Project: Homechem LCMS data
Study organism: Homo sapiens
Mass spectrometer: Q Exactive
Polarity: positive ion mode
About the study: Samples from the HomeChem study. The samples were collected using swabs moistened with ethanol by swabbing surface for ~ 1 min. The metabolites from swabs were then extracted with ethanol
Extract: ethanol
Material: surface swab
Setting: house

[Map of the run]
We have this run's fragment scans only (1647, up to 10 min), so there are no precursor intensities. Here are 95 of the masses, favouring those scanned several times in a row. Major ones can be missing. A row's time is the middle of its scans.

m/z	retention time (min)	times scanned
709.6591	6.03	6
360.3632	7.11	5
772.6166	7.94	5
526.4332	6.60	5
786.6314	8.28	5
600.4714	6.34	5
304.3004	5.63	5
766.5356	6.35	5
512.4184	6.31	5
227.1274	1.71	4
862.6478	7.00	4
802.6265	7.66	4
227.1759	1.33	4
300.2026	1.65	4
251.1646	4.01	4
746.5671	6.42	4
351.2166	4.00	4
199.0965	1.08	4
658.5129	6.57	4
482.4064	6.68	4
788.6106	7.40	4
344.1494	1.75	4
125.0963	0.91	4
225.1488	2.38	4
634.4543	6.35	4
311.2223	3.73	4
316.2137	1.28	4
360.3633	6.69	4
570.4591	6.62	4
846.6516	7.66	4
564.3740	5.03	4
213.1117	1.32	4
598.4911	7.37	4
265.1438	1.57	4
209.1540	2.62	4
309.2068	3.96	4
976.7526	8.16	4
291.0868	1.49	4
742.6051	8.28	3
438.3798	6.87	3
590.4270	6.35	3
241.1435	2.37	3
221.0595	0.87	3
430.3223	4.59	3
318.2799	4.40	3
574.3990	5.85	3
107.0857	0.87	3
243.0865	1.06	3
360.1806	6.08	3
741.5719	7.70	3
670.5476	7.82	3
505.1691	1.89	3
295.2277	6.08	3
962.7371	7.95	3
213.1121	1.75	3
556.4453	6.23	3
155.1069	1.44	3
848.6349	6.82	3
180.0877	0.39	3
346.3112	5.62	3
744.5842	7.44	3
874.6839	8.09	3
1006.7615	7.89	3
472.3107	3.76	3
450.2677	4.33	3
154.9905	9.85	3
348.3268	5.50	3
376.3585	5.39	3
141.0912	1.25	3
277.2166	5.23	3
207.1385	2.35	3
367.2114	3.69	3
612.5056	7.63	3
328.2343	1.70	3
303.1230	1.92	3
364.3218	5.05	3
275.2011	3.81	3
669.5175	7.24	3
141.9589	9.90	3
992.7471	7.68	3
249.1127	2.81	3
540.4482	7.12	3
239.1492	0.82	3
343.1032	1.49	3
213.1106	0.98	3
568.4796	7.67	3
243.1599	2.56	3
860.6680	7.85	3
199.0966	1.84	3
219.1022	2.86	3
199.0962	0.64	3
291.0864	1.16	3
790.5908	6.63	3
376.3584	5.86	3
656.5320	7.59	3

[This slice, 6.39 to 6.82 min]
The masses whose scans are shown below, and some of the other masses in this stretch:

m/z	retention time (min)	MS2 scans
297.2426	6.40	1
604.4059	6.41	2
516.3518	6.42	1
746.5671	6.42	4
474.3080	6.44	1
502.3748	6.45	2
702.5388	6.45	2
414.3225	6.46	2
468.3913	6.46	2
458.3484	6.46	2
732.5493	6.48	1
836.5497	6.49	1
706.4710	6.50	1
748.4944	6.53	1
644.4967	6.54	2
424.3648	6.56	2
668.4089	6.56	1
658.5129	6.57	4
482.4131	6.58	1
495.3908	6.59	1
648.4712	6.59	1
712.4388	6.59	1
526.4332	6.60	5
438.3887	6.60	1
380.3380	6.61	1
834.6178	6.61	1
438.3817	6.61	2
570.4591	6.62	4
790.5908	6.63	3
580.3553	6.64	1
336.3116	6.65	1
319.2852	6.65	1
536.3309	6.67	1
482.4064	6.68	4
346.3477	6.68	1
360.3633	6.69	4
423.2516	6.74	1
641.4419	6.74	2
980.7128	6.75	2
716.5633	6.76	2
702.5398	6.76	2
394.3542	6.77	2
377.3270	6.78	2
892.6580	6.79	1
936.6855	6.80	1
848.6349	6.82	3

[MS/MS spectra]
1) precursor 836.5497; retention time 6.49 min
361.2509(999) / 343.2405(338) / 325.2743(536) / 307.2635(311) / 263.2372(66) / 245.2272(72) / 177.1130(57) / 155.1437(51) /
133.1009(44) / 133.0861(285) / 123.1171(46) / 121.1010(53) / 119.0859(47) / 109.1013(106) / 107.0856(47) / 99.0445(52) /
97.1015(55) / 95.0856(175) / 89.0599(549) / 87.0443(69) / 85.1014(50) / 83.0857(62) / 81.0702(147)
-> Low-mass fragments fit 155.1437 C10H19O+, 133.0861 C6H13O3+, 121.1010 C9H13+, 109.1013 C8H13+, 99.0445 C5H7O2+, 97.1015 C7H13+, 95.0856 C7H11+, 89.0599 C4H9O2+, 87.0443 C4H7O2+, 85.1014 C6H13+, 83.0857 C6H11+, 81.0702 C6H9+. Often a marker: 133.0861 (polyethylene glycol unit), 89.0599 (polyethylene glycol unit); isomers are possible. No confident formula. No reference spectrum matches.

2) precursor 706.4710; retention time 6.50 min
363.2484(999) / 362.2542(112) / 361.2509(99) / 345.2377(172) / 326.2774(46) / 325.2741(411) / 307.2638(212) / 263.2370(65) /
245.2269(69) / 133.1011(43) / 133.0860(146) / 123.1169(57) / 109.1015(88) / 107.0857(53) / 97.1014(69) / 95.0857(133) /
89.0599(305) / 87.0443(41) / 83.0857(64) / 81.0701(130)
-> Low-mass fragments fit 133.0860 C6H13O3+, 123.1169 C9H15+, 109.1015 C8H13+, 107.0857 C8H11+, 97.1014 C7H13+, 95.0857 C7H11+, 89.0599 C4H9O2+, 83.0857 C6H11+, 81.0701 C6H9+. Often a marker: 89.0599 (polyethylene glycol unit); isomers are possible. No confident formula. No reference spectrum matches.

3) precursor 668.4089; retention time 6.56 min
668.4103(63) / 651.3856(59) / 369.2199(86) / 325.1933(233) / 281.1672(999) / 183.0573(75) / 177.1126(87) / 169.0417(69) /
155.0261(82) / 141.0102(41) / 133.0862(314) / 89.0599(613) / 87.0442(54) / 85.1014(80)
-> Low-mass fragments fit 133.0862 C6H13O3+, 89.0599 C4H9O2+, 87.0442 C4H7O2+, 85.1014 C6H13+. Often a marker: 133.0862 (polyethylene glycol unit), 89.0599 (polyethylene glycol unit); isomers are possible. No confident formula. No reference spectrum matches.

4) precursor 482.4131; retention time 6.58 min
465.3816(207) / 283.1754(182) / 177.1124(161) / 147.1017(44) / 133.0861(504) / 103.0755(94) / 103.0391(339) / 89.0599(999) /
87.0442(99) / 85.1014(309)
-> Low-mass fragments fit 133.0861 C6H13O3+, 103.0755 C5H11O2+, 103.0391 C4H7O3+, 89.0599 C4H9O2+, 87.0442 C4H7O2+, 85.1014 C6H13+. Often a marker: 133.0861 (polyethylene glycol unit), 89.0599 (polyethylene glycol unit); isomers are possible. No confident formula. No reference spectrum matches.

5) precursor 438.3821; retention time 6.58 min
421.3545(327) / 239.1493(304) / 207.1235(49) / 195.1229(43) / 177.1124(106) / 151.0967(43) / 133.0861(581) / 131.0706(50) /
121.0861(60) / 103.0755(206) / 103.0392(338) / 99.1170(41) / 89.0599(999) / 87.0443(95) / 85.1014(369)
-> Precursor loses NH3 to 421.3545. Low-mass fragments fit 133.0861 C6H13O3+, 121.0861 C5H13O3+, 103.0755 C5H11O2+, 103.0392 C4H7O3+, 89.0599 C4H9O2+, 87.0443 C4H7O2+, 85.1014 C6H13+. Often a marker: 133.0861 (polyethylene glycol unit), 89.0599 (polyethylene glycol unit); isomers are possible. No confident formula. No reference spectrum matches.

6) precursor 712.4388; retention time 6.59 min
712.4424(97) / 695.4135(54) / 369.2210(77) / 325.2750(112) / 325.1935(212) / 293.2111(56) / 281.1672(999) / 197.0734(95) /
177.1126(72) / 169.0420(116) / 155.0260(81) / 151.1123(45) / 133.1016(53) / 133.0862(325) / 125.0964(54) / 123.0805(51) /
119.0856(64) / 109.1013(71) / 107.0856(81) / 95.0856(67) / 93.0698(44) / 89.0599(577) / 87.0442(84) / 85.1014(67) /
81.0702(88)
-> Low-mass fragments fit 133.1016 C10H13+, 133.0862 C6H13O3+, 125.0964 C8H13O+, 123.0805 C8H11O+, 119.0856 C9H11+, 109.1013 C8H13+, 107.0856 C8H11+, 95.0856 C7H11+, 89.0599 C4H9O2+, 87.0442 C4H7O2+, 85.1014 C6H13+, 81.0702 C6H9+. Often a marker: 133.0862 (polyethylene glycol unit), 89.0599 (polyethylene glycol unit); isomers are possible. Formula candidates: C34H67NO12P+ 0.38. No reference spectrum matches.

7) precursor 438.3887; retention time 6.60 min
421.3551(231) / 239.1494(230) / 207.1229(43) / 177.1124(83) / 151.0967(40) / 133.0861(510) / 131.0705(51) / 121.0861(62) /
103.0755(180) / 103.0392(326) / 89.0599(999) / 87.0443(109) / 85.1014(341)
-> Low-mass fragments fit 133.0861 C6H13O3+, 131.0705 C6H11O3+, 121.0861 C5H13O3+, 103.0755 C5H11O2+, 103.0392 C4H7O3+, 89.0599 C4H9O2+, 87.0443 C4H7O2+, 85.1014 C6H13+. Often a marker: 133.0861 (polyethylene glycol unit), 89.0599 (polyethylene glycol unit); isomers are possible. No confident formula. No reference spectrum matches.

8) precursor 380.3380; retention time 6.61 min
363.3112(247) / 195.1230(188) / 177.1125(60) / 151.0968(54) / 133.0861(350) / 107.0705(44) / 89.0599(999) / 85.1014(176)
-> Likely 3,6,9,12-Tetraoxatetracosan-1-ol, CCCCCCCCCCCCOCCOCCOCCOCCO or a close isomer (C20H42O5, [M+NH4]+). (p = 0.83). Class: Organooxygen compounds.
Peaks:
363.3112 C20H43O5+ loss of NH3
195.1230 C8H19O5+
151.0968 C6H15O4+
107.0705 C4H11O3+
85.1014 C6H13+

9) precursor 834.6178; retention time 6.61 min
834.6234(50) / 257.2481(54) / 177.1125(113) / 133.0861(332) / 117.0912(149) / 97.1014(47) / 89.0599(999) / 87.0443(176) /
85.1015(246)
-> [M+NH4]+ of C41H84O15; a weak lead is CCCCCCCCCCCCCOCCOCCOCCOCCOCCOCCOCCOCCOCCOCCOCCOCCOCCOCCO or something close to it. (p = 0.51). Class: Organooxygen compounds.
Ranked candidates for C41H84O15 [M+NH4]+:
CCCCCCCCCCCCCOCCOCCOCCOCCOCCOCCOCCOCCOCCOCCOCCOCCOCCOCCO (0.37)
CC(C)CCCCCCCCCCOCCOCCOCCOCCOCCOCCOCCOCCOCCOCCOCCOCCOCCOCCO (0.05)
something else (0.58)
Peaks:
834.6234 C41H88NO15+ (precursor)
257.2481 C16H33O2+
177.1125 C8H17O4+
133.0861 C6H13O3+
117.0912 C6H13O2+
97.1014 C7H13+
89.0599 C4H9O2+
87.0443 C4H7O2+
85.1015 C6H13+

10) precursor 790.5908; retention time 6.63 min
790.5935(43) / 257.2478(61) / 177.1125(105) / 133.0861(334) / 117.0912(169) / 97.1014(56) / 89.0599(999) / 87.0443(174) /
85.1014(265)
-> C39H84NO14+; most likely C39H80O14 as [M+NH4]+. No structure assigned. (p = 0.84).
Ranked candidates for C39H80O14 [M+NH4]+:
CCCCCCCCCCCCCOCCOCCOCCOCCOCCOCCOCCOCCOCCOCCOCCOCCOCCO (0.45)
CC(C)CCCCCCCCCCOCCOCCOCCOCCOCCOCCOCCOCCOCCOCCOCCOCCOCCO (0.05)
something else (0.50)
Peaks:
790.5935 C39H84NO14+ (precursor)
257.2478 C16H33O2+
177.1125 C8H17O4+
133.0861 C6H13O3+
117.0912 C6H13O2+
97.1014 C7H13+
89.0599 C4H9O2+
87.0443 C4H7O2+
85.1014 C6H13+

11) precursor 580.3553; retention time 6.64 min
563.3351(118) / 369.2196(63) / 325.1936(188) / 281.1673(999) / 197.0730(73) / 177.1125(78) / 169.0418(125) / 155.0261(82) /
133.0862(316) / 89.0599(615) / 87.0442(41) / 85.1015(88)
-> Low-mass fragments fit 133.0862 C6H13O3+, 89.0599 C4H9O2+, 85.1015 C6H13+. Often a marker: 133.0862 (polyethylene glycol unit), 89.0599 (polyethylene glycol unit); isomers are possible. Formula candidates: C28H56NO7P2+ 0.12. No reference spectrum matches.

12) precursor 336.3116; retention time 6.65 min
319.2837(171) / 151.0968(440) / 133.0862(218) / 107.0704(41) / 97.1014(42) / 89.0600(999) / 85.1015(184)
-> Likely Triethylene Glycol Monododecyl Ether, CCCCCCCCCCCCOCCOCCOCCO or a close isomer (C18H38O4, [M+NH4]+). (p = 0.72). Class: Organooxygen compounds.
Peaks:
319.2837 C18H39O4+ loss of NH3
151.0968 C6H15O4+
107.0704 C4H11O3+
97.1014 C7H13+
85.1015 C6H13+

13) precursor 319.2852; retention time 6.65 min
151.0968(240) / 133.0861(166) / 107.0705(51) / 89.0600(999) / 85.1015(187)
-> Elutes with scan 12, and the two masses fit one molecule, C18H38O4, as [M+NH4]+ there and [M+H]+ here. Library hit: Triethylene Glycol Monododecyl Ether; C18H38O4; [M+H]+; CCCCCCCCCCCCOCCOCCOCCO. The spectrum does not place double bonds or branches.
Peaks:
151.0968 C6H15O4+
107.0705 C4H11O3+
85.1015 C6H13+

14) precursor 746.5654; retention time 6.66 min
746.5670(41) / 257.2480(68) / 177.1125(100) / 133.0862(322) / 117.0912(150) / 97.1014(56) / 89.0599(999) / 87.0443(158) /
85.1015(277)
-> [M+NH4]+ of C37H76O13; a weak lead is CCCCCCCCCCCCCOCCOCCOCCOCCOCCOCCOCCOCCOCCOCCOCCOCCO or something close to it. (p = 0.50).
Ranked candidates for C37H76O13 [M+NH4]+:
CCCCCCCCCCCCCOCCOCCOCCOCCOCCOCCOCCOCCOCCOCCOCCOCCO (0.37)
CC(C)CCCCCCCCCCOCCOCCOCCOCCOCCOCCOCCOCCOCCOCCOCCOCCO (0.04)
something else (0.59)
Peaks:
746.5670 C37H80NO13+ (precursor)
257.2480 C16H33O2+
177.1125 C8H17O4+
133.0862 C6H13O3+
117.0912 C6H13O2+
97.1014 C7H13+
89.0599 C4H9O2+
87.0443 C4H7O2+
85.1015 C6H13+

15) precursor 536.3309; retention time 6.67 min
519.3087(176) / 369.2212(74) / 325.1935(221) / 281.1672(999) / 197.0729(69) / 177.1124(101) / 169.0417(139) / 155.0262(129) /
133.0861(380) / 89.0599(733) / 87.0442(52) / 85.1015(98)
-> Low-mass fragments fit 133.0861 C6H13O3+, 89.0599 C4H9O2+, 87.0442 C4H7O2+, 85.1015 C6H13+. Often a marker: 133.0861 (polyethylene glycol unit), 89.0599 (polyethylene glycol unit); isomers are possible. No confident formula. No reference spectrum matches.

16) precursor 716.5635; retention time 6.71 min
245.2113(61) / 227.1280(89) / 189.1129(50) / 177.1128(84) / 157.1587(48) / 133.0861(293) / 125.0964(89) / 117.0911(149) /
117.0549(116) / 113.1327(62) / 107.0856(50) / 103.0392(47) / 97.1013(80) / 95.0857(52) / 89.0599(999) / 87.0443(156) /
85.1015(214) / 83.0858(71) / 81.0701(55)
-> Low-mass fragments fit 133.0861 C6H13O3+, 125.0964 C8H13O+, 117.0911 C6H13O2+, 117.0549 C5H9O3+, 113.1327 C8H17+, 97.1013 C7H13+, 95.0857 C7H11+, 89.0599 C4H9O2+, 87.0443 C4H7O2+, 85.1015 C6H13+, 83.0858 C6H11+, 81.0701 C6H9+. Often a marker: 133.0861 (polyethylene glycol unit), 89.0599 (polyethylene glycol unit); isomers are possible. No confident formula. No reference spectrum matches.

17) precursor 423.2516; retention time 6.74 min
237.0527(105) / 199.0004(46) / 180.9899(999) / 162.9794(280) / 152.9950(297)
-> [M+H]+ of C20H39O7P; best candidate, uncertain: dibutyl 2-dibutoxyphosphorylbutanedioate, CCCCOC(=O)CC(C(=O)OCCCC)P(=O)(OCCCC)OCCCC. (p = 0.63).
Ranked candidates for C20H39O7P [M+H]+:
dibutyl 2-dibutoxyphosphorylbutanedioate, CCCCOC(=O)CC(C(=O)OCCCC)P(=O)(OCCCC)OCCCC (0.63)
something else (0.37)
Peaks:
237.0527 C8H14O6P+
199.0004 C4H8O7P+
180.9899 C4H6O6P+
162.9794 C4H4O5P+
152.9950 C3H6O5P+

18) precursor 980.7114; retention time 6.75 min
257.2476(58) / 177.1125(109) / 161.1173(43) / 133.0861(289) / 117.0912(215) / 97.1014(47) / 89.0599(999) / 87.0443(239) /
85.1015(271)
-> C48H102NO18+; most likely C48H98O18 as [M+NH4]+. No structure assigned. (p = 0.79). Class: Organooxygen compounds.
Ranked candidates for C48H98O18 [M+NH4]+:
CCCCCCCCCCOCC(C)OCC(C)OCC(C)OCC(C)OCCOCCOCCOCCOCCOCCOCCOCCOCCOCCOCCOCCOCCO (in silico) (0.12)
something else (0.88)
Peaks:
257.2476 C16H33O2+
177.1125 C8H17O4+
161.1173 C8H17O3+
133.0861 C6H13O3+
117.0912 C6H13O2+
97.1014 C7H13+
89.0599 C4H9O2+
87.0443 C4H7O2+
85.1015 C6H13+

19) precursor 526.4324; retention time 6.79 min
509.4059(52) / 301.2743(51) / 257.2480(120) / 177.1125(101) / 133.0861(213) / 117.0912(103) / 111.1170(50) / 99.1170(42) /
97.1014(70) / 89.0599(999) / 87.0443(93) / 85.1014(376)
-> C27H60NO8+; most likely C27H56O8 as [M+NH4]+. No structure assigned. A better scan would help confirm this. (p = 0.86).
Ranked candidates for C27H56O8 [M+NH4]+:
CCCCCCCCCCOCCOCCOCCOCCOCCOCCOCCOC(C)C (0.10)
something else (0.90)
Peaks:
509.4059 C27H57O8+ loss of NH3
257.2480 C16H33O2+
117.0912 C6H13O2+
111.1170 C8H15+
99.1170 C7H15+
97.1014 C7H13+
87.0443 C4H7O2+
85.1014 C6H13+

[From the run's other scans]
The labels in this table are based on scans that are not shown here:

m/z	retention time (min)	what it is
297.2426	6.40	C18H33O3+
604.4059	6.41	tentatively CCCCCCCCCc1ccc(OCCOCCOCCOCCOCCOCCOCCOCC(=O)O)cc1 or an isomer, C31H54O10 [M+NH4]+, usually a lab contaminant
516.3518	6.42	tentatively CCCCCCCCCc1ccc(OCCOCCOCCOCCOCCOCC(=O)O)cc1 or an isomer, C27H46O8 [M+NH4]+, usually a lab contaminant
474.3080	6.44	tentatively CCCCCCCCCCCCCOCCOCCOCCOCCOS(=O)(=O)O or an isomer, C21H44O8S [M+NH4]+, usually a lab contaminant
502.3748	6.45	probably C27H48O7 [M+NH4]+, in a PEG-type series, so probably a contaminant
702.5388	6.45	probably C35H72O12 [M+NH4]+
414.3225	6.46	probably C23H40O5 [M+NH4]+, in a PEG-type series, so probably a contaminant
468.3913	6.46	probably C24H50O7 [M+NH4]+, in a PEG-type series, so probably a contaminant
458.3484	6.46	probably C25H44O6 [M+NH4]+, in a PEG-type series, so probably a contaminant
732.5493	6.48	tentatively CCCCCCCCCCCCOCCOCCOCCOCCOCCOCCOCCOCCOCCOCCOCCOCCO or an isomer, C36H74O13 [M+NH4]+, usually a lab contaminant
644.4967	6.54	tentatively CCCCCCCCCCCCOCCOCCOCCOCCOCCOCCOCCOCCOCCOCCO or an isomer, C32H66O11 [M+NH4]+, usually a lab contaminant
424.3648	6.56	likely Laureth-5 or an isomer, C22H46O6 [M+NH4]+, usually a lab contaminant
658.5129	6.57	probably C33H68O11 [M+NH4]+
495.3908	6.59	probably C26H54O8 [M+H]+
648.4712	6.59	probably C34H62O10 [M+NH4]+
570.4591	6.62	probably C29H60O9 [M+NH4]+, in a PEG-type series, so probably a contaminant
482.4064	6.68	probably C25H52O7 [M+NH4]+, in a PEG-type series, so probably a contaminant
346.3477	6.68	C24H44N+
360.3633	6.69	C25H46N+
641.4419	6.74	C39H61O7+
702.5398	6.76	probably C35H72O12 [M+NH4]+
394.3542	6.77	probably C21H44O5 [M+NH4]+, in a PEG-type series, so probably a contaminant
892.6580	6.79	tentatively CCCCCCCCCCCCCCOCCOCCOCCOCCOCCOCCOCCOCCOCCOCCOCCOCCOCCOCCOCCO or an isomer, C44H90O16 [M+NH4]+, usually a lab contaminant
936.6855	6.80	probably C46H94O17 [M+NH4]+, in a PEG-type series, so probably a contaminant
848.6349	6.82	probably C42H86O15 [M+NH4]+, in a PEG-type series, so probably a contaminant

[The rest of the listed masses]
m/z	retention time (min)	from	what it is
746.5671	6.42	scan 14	tentatively CCCCCCCCCCCCCOCCOCCOCCOCCOCCOCCOCCOCCOCCOCCOCCOCCO or an isomer, C37H76O13 [M+NH4]+, usually a lab contaminant
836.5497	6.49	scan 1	no label
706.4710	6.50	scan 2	no label
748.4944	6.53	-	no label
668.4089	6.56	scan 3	no label
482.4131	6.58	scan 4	no label
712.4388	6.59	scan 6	no label
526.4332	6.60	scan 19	probably C27H56O8 [M+NH4]+, in a PEG-type series, so probably a contaminant
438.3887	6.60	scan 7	no label
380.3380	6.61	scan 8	likely 3,6,9,12-Tetraoxatetracosan-1-ol or an isomer, C20H42O5 [M+NH4]+, usually a lab contaminant
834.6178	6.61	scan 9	tentatively CCCCCCCCCCCCCOCCOCCOCCOCCOCCOCCOCCOCCOCCOCCOCCOCCOCCOCCO or an isomer, C41H84O15 [M+NH4]+, usually a lab contaminant
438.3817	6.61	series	probably a PEG-type polymer or detergent, one of a series with steps of C2H4O
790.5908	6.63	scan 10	probably C39H80O14 [M+NH4]+
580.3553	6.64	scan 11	no label
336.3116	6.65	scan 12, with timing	probably [M+NH4]+ of the molecule that gives 319.2852 (putatively Triethylene Glycol Monododecyl Ether or an isomer), usually a lab contaminant
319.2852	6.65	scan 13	putatively Triethylene Glycol Monododecyl Ether or an isomer, C18H38O4 [M+H]+, usually a lab contaminant
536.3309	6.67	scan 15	no label
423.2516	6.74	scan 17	tentatively dibutyl 2-dibutoxyphosphorylbutanedioate, C20H39O7P [M+H]+, usually a lab contaminant
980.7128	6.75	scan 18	probably C48H98O18 [M+NH4]+, in a PEG-type series, so probably a contaminant
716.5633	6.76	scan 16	no label
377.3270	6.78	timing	probably [M+H]+ of the molecule that gives 394.3542 (C21H44O5), in a PEG-type series, so probably a contaminant

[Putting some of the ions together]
- At 6.65 min, 2 masses probably come from one molecule, putatively Triethylene Glycol Monododecyl Ether or an isomer (C18H38O4), usually a lab contaminant: 319.2852 [M+H]+ and 336.3116 [M+NH4]+.
- At 6.77 min, 2 masses probably come from one molecule, C21H44O5, in a PEG-type series, so probably a contaminant: 394.3542 [M+NH4]+ and 377.3270 [M+H]+.